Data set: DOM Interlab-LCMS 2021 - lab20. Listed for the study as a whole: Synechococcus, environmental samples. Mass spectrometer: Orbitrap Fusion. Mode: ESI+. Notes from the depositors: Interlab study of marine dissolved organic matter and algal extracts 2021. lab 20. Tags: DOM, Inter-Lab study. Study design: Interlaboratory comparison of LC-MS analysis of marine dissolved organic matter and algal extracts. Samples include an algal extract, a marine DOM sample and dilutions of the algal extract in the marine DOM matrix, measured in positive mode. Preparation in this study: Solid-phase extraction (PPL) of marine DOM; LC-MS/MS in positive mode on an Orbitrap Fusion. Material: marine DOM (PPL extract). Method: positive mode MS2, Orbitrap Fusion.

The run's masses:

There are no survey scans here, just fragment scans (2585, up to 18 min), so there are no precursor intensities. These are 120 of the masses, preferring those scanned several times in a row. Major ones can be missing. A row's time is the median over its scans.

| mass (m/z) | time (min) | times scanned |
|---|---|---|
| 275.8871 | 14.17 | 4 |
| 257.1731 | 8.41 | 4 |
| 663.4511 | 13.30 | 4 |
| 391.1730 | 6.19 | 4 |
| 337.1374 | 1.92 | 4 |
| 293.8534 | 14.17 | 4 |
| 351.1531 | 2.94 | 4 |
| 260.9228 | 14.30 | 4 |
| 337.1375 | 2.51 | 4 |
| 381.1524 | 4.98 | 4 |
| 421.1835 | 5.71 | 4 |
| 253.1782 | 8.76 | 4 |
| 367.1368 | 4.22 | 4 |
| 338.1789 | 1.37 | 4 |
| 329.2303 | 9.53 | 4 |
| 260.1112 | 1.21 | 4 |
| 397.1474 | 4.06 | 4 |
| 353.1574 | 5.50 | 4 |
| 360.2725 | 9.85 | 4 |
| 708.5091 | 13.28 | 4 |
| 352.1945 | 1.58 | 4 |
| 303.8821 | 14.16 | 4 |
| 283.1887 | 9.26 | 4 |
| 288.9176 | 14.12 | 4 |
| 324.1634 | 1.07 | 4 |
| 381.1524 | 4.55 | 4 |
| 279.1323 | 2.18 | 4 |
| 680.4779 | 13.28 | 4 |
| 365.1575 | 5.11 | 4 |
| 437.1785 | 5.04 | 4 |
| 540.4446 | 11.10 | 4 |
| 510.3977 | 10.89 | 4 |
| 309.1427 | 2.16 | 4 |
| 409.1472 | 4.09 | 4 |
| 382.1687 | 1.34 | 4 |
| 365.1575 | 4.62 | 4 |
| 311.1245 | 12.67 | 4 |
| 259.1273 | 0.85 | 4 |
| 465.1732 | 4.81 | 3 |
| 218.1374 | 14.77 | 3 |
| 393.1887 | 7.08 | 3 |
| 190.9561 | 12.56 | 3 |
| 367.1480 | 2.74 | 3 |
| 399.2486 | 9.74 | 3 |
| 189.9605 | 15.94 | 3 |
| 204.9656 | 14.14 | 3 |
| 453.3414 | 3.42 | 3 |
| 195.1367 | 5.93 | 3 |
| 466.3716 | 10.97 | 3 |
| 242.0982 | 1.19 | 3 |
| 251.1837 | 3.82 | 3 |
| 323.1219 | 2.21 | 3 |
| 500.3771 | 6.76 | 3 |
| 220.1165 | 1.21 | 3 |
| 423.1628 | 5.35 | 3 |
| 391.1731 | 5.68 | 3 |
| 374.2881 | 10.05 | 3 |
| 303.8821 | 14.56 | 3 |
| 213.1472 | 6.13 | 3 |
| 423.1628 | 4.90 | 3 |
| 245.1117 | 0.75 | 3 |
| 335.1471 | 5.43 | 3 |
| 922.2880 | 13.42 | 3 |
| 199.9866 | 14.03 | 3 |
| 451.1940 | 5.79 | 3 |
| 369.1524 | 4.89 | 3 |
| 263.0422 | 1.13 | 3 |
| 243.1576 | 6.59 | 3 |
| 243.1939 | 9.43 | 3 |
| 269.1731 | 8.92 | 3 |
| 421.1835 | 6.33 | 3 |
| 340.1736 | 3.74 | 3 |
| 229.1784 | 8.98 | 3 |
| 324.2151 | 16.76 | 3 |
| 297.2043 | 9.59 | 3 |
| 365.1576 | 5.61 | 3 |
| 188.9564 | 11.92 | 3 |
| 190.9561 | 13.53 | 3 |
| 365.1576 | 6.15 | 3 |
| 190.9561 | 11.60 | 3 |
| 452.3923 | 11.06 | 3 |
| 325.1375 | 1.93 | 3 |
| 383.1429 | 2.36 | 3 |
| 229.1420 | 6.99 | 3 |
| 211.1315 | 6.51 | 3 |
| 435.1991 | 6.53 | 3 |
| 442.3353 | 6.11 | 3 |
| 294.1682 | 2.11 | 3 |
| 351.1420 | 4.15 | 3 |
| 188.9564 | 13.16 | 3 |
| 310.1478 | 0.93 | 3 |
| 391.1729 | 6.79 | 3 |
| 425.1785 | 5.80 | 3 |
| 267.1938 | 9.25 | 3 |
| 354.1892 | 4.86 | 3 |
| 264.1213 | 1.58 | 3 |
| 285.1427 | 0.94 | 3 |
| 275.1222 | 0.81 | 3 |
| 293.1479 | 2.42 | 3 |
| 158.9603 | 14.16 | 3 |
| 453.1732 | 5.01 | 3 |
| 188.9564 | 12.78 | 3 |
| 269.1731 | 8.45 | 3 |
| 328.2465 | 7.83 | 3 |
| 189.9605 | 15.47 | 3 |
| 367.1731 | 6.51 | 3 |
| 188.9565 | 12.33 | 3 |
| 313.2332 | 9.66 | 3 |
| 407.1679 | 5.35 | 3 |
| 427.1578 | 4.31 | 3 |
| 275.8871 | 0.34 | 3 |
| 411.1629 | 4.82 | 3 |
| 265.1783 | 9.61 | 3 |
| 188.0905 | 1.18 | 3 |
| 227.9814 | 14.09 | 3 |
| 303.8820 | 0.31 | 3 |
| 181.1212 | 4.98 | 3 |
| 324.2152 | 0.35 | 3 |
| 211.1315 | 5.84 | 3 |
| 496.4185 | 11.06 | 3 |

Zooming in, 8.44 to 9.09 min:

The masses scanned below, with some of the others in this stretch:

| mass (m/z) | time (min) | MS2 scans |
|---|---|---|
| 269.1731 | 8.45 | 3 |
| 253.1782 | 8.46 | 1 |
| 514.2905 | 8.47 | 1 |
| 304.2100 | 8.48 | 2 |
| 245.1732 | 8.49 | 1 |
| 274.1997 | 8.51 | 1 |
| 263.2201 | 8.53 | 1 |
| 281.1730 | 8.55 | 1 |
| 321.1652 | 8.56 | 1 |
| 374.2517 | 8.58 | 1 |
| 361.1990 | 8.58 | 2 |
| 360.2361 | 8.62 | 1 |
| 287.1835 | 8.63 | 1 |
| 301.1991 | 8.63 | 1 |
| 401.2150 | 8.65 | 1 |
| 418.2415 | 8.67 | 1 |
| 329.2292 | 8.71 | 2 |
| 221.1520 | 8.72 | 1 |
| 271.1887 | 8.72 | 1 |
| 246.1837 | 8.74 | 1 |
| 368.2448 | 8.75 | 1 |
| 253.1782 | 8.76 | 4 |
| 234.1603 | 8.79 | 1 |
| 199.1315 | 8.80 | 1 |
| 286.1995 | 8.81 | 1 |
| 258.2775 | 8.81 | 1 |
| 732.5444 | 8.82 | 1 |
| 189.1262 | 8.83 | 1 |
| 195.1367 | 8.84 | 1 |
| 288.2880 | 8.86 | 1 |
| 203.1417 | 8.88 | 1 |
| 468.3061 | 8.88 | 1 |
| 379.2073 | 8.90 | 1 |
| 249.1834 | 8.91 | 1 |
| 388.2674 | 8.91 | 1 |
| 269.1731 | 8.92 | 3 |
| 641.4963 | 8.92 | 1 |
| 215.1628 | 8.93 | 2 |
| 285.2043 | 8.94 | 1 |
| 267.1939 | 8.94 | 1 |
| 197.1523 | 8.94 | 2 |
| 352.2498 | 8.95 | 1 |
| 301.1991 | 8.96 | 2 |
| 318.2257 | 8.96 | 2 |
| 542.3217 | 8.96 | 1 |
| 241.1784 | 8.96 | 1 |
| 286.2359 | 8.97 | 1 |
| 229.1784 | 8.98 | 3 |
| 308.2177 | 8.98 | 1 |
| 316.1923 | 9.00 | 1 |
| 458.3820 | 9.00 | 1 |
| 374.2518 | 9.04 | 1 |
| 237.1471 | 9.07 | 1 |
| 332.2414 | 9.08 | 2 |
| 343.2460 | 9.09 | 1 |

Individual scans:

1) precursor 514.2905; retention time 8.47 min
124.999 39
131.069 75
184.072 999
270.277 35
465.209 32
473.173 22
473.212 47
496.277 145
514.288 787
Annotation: Ranked ion formulas (unconfirmed): C26H45NO7P+, score 0.83. Top candidate: [M+H]+ of C26H44NO7P. Under C26H45NO7P+: assigned ions: 496.277 C26H43NO6P+, 184.072 C5H15NO4P+, 131.069 C6H11O3+. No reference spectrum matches.

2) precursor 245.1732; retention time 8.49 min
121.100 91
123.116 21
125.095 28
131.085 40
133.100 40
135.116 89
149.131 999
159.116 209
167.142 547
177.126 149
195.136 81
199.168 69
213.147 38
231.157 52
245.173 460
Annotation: [M+H]+ of C13H24O4; a weak lead is 12-methoxy-12-oxododecanoic acid, COC(=O)CCCCCCCCCCC(=O)O or something close to it. Estimated probability 0.51.
Chance of each structure for C13H24O4 [M+H]+:
  12-methoxy-12-oxododecanoic acid, COC(=O)CCCCCCCCCCC(=O)O (29%)
  Brassylic acid, O=C(O)CCCCCCCCCCCC(=O)O (7%)
  something else (64%)
Peak formulas, by exact mass:
  m/z 121.100 C9H13+
  m/z 131.085 C10H11+
  m/z 133.100 C10H13+
  m/z 135.116 C10H15+
  m/z 149.131 C11H17+
  m/z 159.116 C12H15+
  m/z 167.142 C11H19O+ loss of C2H6O3
  m/z 177.126 C12H17O+
  m/z 195.136 C12H19O2+
  m/z 199.168 C12H23O2+ loss of CH2O2
  m/z 231.157 C12H23O4+ loss of CH2
  m/z 245.173 precursor

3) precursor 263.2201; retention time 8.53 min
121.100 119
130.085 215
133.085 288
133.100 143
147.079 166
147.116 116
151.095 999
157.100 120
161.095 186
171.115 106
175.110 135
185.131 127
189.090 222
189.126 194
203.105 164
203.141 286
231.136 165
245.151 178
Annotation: Ion formula probably C14H31O4+.

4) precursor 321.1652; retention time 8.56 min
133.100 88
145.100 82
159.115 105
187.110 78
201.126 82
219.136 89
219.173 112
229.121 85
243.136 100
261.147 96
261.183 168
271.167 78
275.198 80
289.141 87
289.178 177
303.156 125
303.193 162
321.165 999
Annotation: Ion formula probably C16H26NaO5+. This ion alone may not settle the call. Estimated probability 0.88.
Peak formulas, by exact mass:
  m/z 133.100 C10H13+
  m/z 145.100 C11H13+
  m/z 159.115 C12H15+
  m/z 187.110 C13H15O+
  m/z 201.126 C14H17O+
  m/z 219.136 C14H19O2+
  m/z 219.173 C15H23O+
  m/z 229.121 C15H17O2+
  m/z 243.136 C16H19O2+
  m/z 261.147 C16H21O3+
  m/z 321.165 precursor

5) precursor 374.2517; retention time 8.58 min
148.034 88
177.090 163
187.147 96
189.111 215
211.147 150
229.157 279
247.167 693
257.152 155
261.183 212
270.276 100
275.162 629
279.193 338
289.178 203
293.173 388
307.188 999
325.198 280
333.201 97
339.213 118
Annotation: [M+NH4]+ of C19H32O6; a weak lead is dimethyl 6,12-dioxoheptadecanedioate, COC(=O)CCCCC(=O)CCCCCC(=O)CCCCC(=O)OC or something close to it. Estimated probability 0.50.
Peak formulas, by exact mass:
  m/z 177.090 C11H13O2+
  m/z 187.147 C14H19+
  m/z 189.111 C9H17O4+
  m/z 211.147 C16H19+
  m/z 229.157 C16H21O+
  m/z 247.167 C16H23O2+
  m/z 257.152 C17H21O2+
  m/z 261.183 C17H25O2+
  m/z 275.162 C17H23O3+
  m/z 279.193 C17H27O3+
  m/z 289.178 C18H25O3+
  m/z 293.173 C17H25O4+
  m/z 307.188 C18H27O4+
  m/z 325.198 C18H29O5+
  m/z 339.213 C19H31O5+ loss of H2O + NH3

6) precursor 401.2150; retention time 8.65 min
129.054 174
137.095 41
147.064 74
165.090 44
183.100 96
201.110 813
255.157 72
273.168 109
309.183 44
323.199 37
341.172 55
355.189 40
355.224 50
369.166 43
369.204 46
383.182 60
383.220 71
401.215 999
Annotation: Ion formula probably C20H33O8+. Estimated probability 0.82.
Peak formulas, by exact mass:
  m/z 129.054 C6H9O3+
  m/z 137.095 C9H13O+
  m/z 147.064 C6H11O4+
  m/z 165.090 C10H13O2+
  m/z 183.100 C10H15O3+
  m/z 201.110 C10H17O4+
  m/z 255.157 C14H23O4+
  m/z 273.168 C14H25O5+
  m/z 401.215 precursor

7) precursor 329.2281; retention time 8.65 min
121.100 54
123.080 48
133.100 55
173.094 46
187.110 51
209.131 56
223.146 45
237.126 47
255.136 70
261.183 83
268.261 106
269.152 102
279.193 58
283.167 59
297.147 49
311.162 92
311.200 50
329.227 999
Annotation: By mass alone: 133.100 C10H13+, 123.080 C8H11O+, 121.100 C9H13+. No formula scored well. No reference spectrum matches.

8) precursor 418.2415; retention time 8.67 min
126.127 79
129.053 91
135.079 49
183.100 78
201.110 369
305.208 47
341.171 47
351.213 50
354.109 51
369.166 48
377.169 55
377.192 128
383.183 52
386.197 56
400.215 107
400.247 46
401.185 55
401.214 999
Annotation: Tentatively (AA-BD)2 cylic, O=C1CCCCC(=O)OCCCCOC(=O)CCCCC(=O)OCCCCO1 (C20H32O8, [M+NH4]+). This scan alone may not settle the call. Estimated probability 0.52.
Chance of each structure for C20H32O8 [M+NH4]+:
  (AA-BD)2 cylic, O=C1CCCCC(=O)OCCCCOC(=O)CCCCC(=O)OCCCCO1 (52%)
  something else (48%)
Peak formulas, by exact mass:
  m/z 129.053 C6H9O3+
  m/z 135.079 C9H11O+
  m/z 183.100 C10H15O3+
  m/z 201.110 C10H17O4+
  m/z 305.208 C19H29O3+
  m/z 401.214 C20H33O8+ loss of NH3

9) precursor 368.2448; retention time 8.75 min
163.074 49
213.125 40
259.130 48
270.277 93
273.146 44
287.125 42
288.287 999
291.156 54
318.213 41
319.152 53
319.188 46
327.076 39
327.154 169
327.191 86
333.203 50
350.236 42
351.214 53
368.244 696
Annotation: Ion formula probably C17H38NO5S+. This ion alone may not settle the call. Estimated probability 0.55.
Peak formulas, by exact mass:
  m/z 163.074 C10H11O2+
  m/z 270.277 C17H36NO+ loss of H2O4S
  m/z 288.287 C17H38NO2+ loss of SO3
  m/z 368.244 precursor

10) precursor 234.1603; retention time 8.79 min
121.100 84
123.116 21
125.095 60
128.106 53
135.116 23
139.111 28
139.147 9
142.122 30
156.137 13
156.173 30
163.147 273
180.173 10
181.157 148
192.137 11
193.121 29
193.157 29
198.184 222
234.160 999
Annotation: Neutral losses: HCl to 198.184. By mass alone: 163.147 C12H19+, 156.173 C10H22N+, 142.122 C8H16NO+, 139.111 C9H15O+, 135.116 C10H15+, 128.106 C7H14NO+, 125.095 C8H13O+, 123.116 C9H15+, 121.100 C9H13+. No formula scored well. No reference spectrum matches.

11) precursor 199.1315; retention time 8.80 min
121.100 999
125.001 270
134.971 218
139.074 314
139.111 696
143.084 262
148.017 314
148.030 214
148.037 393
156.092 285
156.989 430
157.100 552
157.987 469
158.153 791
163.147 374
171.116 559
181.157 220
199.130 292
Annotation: The ion is C11H19O3+. This ion alone may not settle the call. Much of the strong signal is not assigned to this ion.

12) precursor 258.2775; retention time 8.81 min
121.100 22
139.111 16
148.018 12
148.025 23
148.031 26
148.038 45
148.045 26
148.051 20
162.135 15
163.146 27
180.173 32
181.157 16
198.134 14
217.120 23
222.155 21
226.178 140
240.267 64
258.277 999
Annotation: Ion formula probably C16H36NO+.

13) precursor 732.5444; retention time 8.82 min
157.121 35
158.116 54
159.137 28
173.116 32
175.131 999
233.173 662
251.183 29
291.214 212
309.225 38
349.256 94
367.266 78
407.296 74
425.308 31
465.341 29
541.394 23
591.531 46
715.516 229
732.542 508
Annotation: Neutral losses: NH3 to 715.516. By mass alone: 158.116 C8H16NO2+. Ranked ion formulas (unconfirmed): C40H75N3NaO7+, score 0.19. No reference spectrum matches.

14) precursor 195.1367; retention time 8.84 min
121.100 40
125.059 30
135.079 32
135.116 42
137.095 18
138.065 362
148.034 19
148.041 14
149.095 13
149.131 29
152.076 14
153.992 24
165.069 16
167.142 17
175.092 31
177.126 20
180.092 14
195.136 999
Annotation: Likely formula C12H18O2 ([M+H]+, ion C12H19O2+).

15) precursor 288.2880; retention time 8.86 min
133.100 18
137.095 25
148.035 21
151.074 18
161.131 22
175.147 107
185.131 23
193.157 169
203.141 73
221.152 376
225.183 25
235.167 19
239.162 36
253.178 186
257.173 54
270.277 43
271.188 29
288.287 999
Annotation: Likely formula C17H34O2 ([M+NH4]+, ion C17H38NO2+).

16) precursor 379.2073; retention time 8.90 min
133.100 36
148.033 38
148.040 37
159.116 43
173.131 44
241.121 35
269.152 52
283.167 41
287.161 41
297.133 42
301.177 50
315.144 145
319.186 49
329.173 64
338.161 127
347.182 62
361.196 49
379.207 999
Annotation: Neutral losses: H2O to 361.196, C2H4O2 to 319.186. By mass alone: 173.131 C13H17+, 159.116 C12H15+, 133.100 C10H13+. No formula scored well. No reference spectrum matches.

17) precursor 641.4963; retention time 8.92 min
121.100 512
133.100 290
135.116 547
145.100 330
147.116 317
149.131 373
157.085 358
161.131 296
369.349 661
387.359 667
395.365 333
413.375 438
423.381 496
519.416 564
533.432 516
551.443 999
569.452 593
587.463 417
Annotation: Neutral losses: 3 H2O to 587.463. Ranked ion formulas (unconfirmed): C38H65N4O4+, score 0.53. Top candidate: [M+H]+ of C38H64N4O4. Under C38H65N4O4+: peaks explained: 587.463 C38H59N4O+, 519.416 C36H55O2+, 423.381 C27H51O3+, 413.375 C29H49O+, 395.365 C29H47+, 387.359 C27H47O+, 369.349 C27H45+, 161.131 C12H17+, 157.085 C8H13O3+, 149.131 C11H17+, 147.116 C11H15+, 145.100 C11H13+, 135.116 C10H15+, 133.100 C10H13+, 121.100 C9H13+. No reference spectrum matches.

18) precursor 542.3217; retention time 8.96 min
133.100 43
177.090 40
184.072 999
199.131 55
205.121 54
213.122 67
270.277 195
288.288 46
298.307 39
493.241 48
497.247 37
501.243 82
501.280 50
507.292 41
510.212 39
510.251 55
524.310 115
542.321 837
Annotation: Probably LPC 20:5, C28H48NO7P, as [M+H]+. Estimated probability 0.80.
Peak formulas, by exact mass:
  m/z 133.100 C10H13+
  m/z 177.090 C11H13O2+
  m/z 184.072 C5H15NO4P+
  m/z 199.131 C11H19O3+
  m/z 205.121 C13H17O2+
  m/z 270.277 C17H36NO+
  m/z 288.288 C17H38NO2+
  m/z 524.310 C28H47NO6P+ loss of H2O
  m/z 542.321 precursor

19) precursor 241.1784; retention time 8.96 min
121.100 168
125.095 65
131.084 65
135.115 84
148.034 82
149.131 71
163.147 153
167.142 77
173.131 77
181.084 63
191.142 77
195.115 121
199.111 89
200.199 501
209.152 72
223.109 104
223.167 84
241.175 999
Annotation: Neutral losses: H2O to 223.167, CH4O to 209.152. By mass alone: 167.142 C11H19O+, 163.147 C12H19+, 149.131 C11H17+, 135.115 C10H15+, 125.095 C8H13O+, 121.100 C9H13+. No formula scored well. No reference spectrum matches.

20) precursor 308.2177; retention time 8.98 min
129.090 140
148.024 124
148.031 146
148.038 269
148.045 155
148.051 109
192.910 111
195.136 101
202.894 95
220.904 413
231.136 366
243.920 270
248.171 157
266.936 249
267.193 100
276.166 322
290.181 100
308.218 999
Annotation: The ion is C16H31NNaO3+. This ion alone may not settle the call.

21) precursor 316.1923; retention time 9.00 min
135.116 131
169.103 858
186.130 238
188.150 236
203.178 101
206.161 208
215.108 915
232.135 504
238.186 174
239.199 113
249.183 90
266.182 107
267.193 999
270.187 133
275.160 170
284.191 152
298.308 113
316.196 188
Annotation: Ion formula probably C16H30NO3S+. Estimated probability 0.79.
Peak formulas, by exact mass:
  m/z 135.116 C10H15+
  m/z 169.103 C10H17S+
  m/z 186.130 C10H20NS+
  m/z 203.178 C15H23+
  m/z 215.108 C11H19O2S+
  m/z 232.135 C11H22NO2S+ loss of C5H8O
  m/z 239.199 C15H27O2+ loss of CH3NOS
  m/z 249.183 C16H25O2+
  m/z 267.193 C16H27O3+ loss of H3NS
  m/z 270.187 C15H28NOS+ loss of CH2O2

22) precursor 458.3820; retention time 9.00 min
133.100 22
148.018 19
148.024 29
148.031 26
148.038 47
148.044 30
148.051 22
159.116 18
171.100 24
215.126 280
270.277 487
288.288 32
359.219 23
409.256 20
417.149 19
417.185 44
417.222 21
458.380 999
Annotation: Ranked ion formulas (unconfirmed): C26H52NO5+, score 0.62. Under C26H52NO5+: assigned product ions: 288.288 C17H38NO2+, 270.277 C17H36NO+, 215.126 C11H19O4+, 171.100 C9H15O3+, 133.100 C10H13+. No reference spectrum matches.

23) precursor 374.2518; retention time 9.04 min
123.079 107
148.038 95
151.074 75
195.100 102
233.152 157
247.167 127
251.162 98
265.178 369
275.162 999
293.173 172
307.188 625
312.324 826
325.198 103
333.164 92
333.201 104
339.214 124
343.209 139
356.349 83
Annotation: Likely formula C19H32O6 ([M+NH4]+, ion C19H36NO6+). Estimated probability 0.73.
Peak formulas, by exact mass:
  m/z 123.079 C8H11O+
  m/z 151.074 C9H11O2+
  m/z 195.100 C11H15O3+
  m/z 247.167 C16H23O2+
  m/z 265.178 C16H25O3+
  m/z 275.162 C17H23O3+
  m/z 293.173 C17H25O4+
  m/z 307.188 C18H27O4+
  m/z 325.198 C18H29O5+
  m/z 339.214 C19H31O5+ loss of H2O + NH3
  m/z 343.209 C18H31O6+ loss of CH5N

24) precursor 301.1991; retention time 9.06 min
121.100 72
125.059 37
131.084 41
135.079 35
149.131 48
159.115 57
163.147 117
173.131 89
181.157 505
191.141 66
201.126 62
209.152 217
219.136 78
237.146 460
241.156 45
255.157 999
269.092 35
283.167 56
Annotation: Likely formula C16H28O5 ([M+H]+, ion C16H29O5+). Estimated probability 0.83.
Peak formulas, by exact mass:
  m/z 121.100 C9H13+
  m/z 131.084 C10H11+
  m/z 149.131 C11H17+
  m/z 159.115 C12H15+
  m/z 163.147 C12H19+
  m/z 173.131 C13H17+
  m/z 181.157 C12H21O+
  m/z 191.141 C13H19O+
  m/z 201.126 C14H17O+
  m/z 209.152 C13H21O2+ loss of C3H8O3
  m/z 219.136 C14H19O2+
  m/z 237.146 C14H21O3+
  m/z 255.157 C14H23O4+ loss of C2H6O

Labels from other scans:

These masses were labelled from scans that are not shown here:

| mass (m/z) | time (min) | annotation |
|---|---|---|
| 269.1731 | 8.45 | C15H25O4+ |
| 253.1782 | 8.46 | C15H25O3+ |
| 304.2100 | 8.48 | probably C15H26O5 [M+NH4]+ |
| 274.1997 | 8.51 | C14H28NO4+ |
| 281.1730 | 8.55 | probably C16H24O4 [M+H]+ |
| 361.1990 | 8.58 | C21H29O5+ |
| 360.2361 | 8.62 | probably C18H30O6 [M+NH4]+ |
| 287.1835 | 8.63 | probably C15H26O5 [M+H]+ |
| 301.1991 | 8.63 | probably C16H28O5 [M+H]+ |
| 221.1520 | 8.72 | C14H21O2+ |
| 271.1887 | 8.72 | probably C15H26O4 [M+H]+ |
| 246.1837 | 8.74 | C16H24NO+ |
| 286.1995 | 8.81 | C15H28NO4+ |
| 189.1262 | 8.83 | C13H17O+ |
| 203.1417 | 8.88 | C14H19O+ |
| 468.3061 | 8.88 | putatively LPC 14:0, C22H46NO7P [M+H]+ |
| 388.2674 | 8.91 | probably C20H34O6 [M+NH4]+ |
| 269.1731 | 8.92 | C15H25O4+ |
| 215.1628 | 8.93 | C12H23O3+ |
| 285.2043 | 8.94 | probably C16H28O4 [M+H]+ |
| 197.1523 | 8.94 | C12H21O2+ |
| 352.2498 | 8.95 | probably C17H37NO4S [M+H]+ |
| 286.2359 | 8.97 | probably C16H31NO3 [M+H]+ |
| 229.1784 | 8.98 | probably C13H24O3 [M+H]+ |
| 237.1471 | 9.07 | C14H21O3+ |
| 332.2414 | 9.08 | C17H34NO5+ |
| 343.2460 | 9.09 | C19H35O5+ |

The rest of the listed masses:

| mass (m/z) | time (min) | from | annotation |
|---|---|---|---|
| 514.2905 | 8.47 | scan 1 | no label |
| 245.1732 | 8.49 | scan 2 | tentatively 12-methoxy-12-oxododecanoic acid or an isomer, C13H24O4 [M+H]+ |
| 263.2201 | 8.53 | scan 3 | tentatively C14H31O4+ |
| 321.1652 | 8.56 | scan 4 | tentatively C16H26NaO5+ |
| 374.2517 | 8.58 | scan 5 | tentatively dimethyl 6,12-dioxoheptadecanedioate or an isomer, C19H32O6 [M+NH4]+ |
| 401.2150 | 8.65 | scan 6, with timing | probably [M+H]+ of the molecule that gives 418.2415 (tentatively (AA-BD)2 cylic), usually a lab contaminant |
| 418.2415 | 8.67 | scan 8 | tentatively (AA-BD)2 cylic, C20H32O8 [M+NH4]+, usually a lab contaminant |
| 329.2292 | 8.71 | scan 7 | no label |
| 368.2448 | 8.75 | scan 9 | tentatively C17H38NO5S+ |
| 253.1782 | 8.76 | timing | probably [M+H-H2O]+ of the molecule that gives 271.1887 (C15H26O4) |
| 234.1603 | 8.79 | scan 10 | no label |
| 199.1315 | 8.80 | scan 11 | probably C11H19O3+ (the spectrum may be mixed) |
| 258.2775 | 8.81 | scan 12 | tentatively C16H36NO+ |
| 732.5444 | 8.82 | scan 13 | no label |
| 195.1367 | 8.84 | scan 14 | probably C12H18O2 [M+H]+ |
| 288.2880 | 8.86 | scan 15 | probably C17H34O2 [M+NH4]+ |
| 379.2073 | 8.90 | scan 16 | no label |
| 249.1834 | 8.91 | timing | probably [M+H-2H2O]+ of the molecule that gives 285.2043 (C16H28O4) |
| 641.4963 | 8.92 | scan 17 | no label |
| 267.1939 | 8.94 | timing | probably [M+H-H2O]+ of the molecule that gives 285.2043 (C16H28O4) |
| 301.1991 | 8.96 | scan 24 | probably C16H28O5 [M+H]+ |
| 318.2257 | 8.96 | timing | probably [M+NH4]+ of the molecule that gives 301.1991 (C16H28O5) |
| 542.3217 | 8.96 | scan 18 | likely LPC 20:5, C28H48NO7P [M+H]+ |
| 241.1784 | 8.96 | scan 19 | no label |
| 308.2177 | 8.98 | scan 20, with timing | probably [M+Na]+ of the molecule that gives 286.2359 (C16H31NO3) |
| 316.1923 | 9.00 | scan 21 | tentatively C16H30NO3S+ |
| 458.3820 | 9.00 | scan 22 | no label |
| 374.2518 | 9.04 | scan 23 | probably C19H32O6 [M+NH4]+ |

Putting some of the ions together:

- At 8.67 min, 2 masses probably come from one molecule, tentatively (AA-BD)2 cylic (C20H32O8), usually a lab contaminant: 418.2415 [M+NH4]+ and 401.2150 [M+H]+.
- At 8.72 min, 2 masses probably come from one molecule, C15H26O4: 271.1887 [M+H]+ and 253.1782 [M+H-H2O]+.
- At 8.94 min, 3 masses probably come from one molecule, C16H28O4: 285.2043 [M+H]+, 267.1939 [M+H-H2O]+ and 249.1834 [M+H-2H2O]+.
- At 8.96 min, 2 masses probably come from one molecule, C16H28O5: 301.1991 [M+H]+ and 318.2257 [M+NH4]+.
- At 8.97 min, 2 masses probably come from one molecule, C16H31NO3: 286.2359 [M+H]+ and 308.2177 [M+Na]+.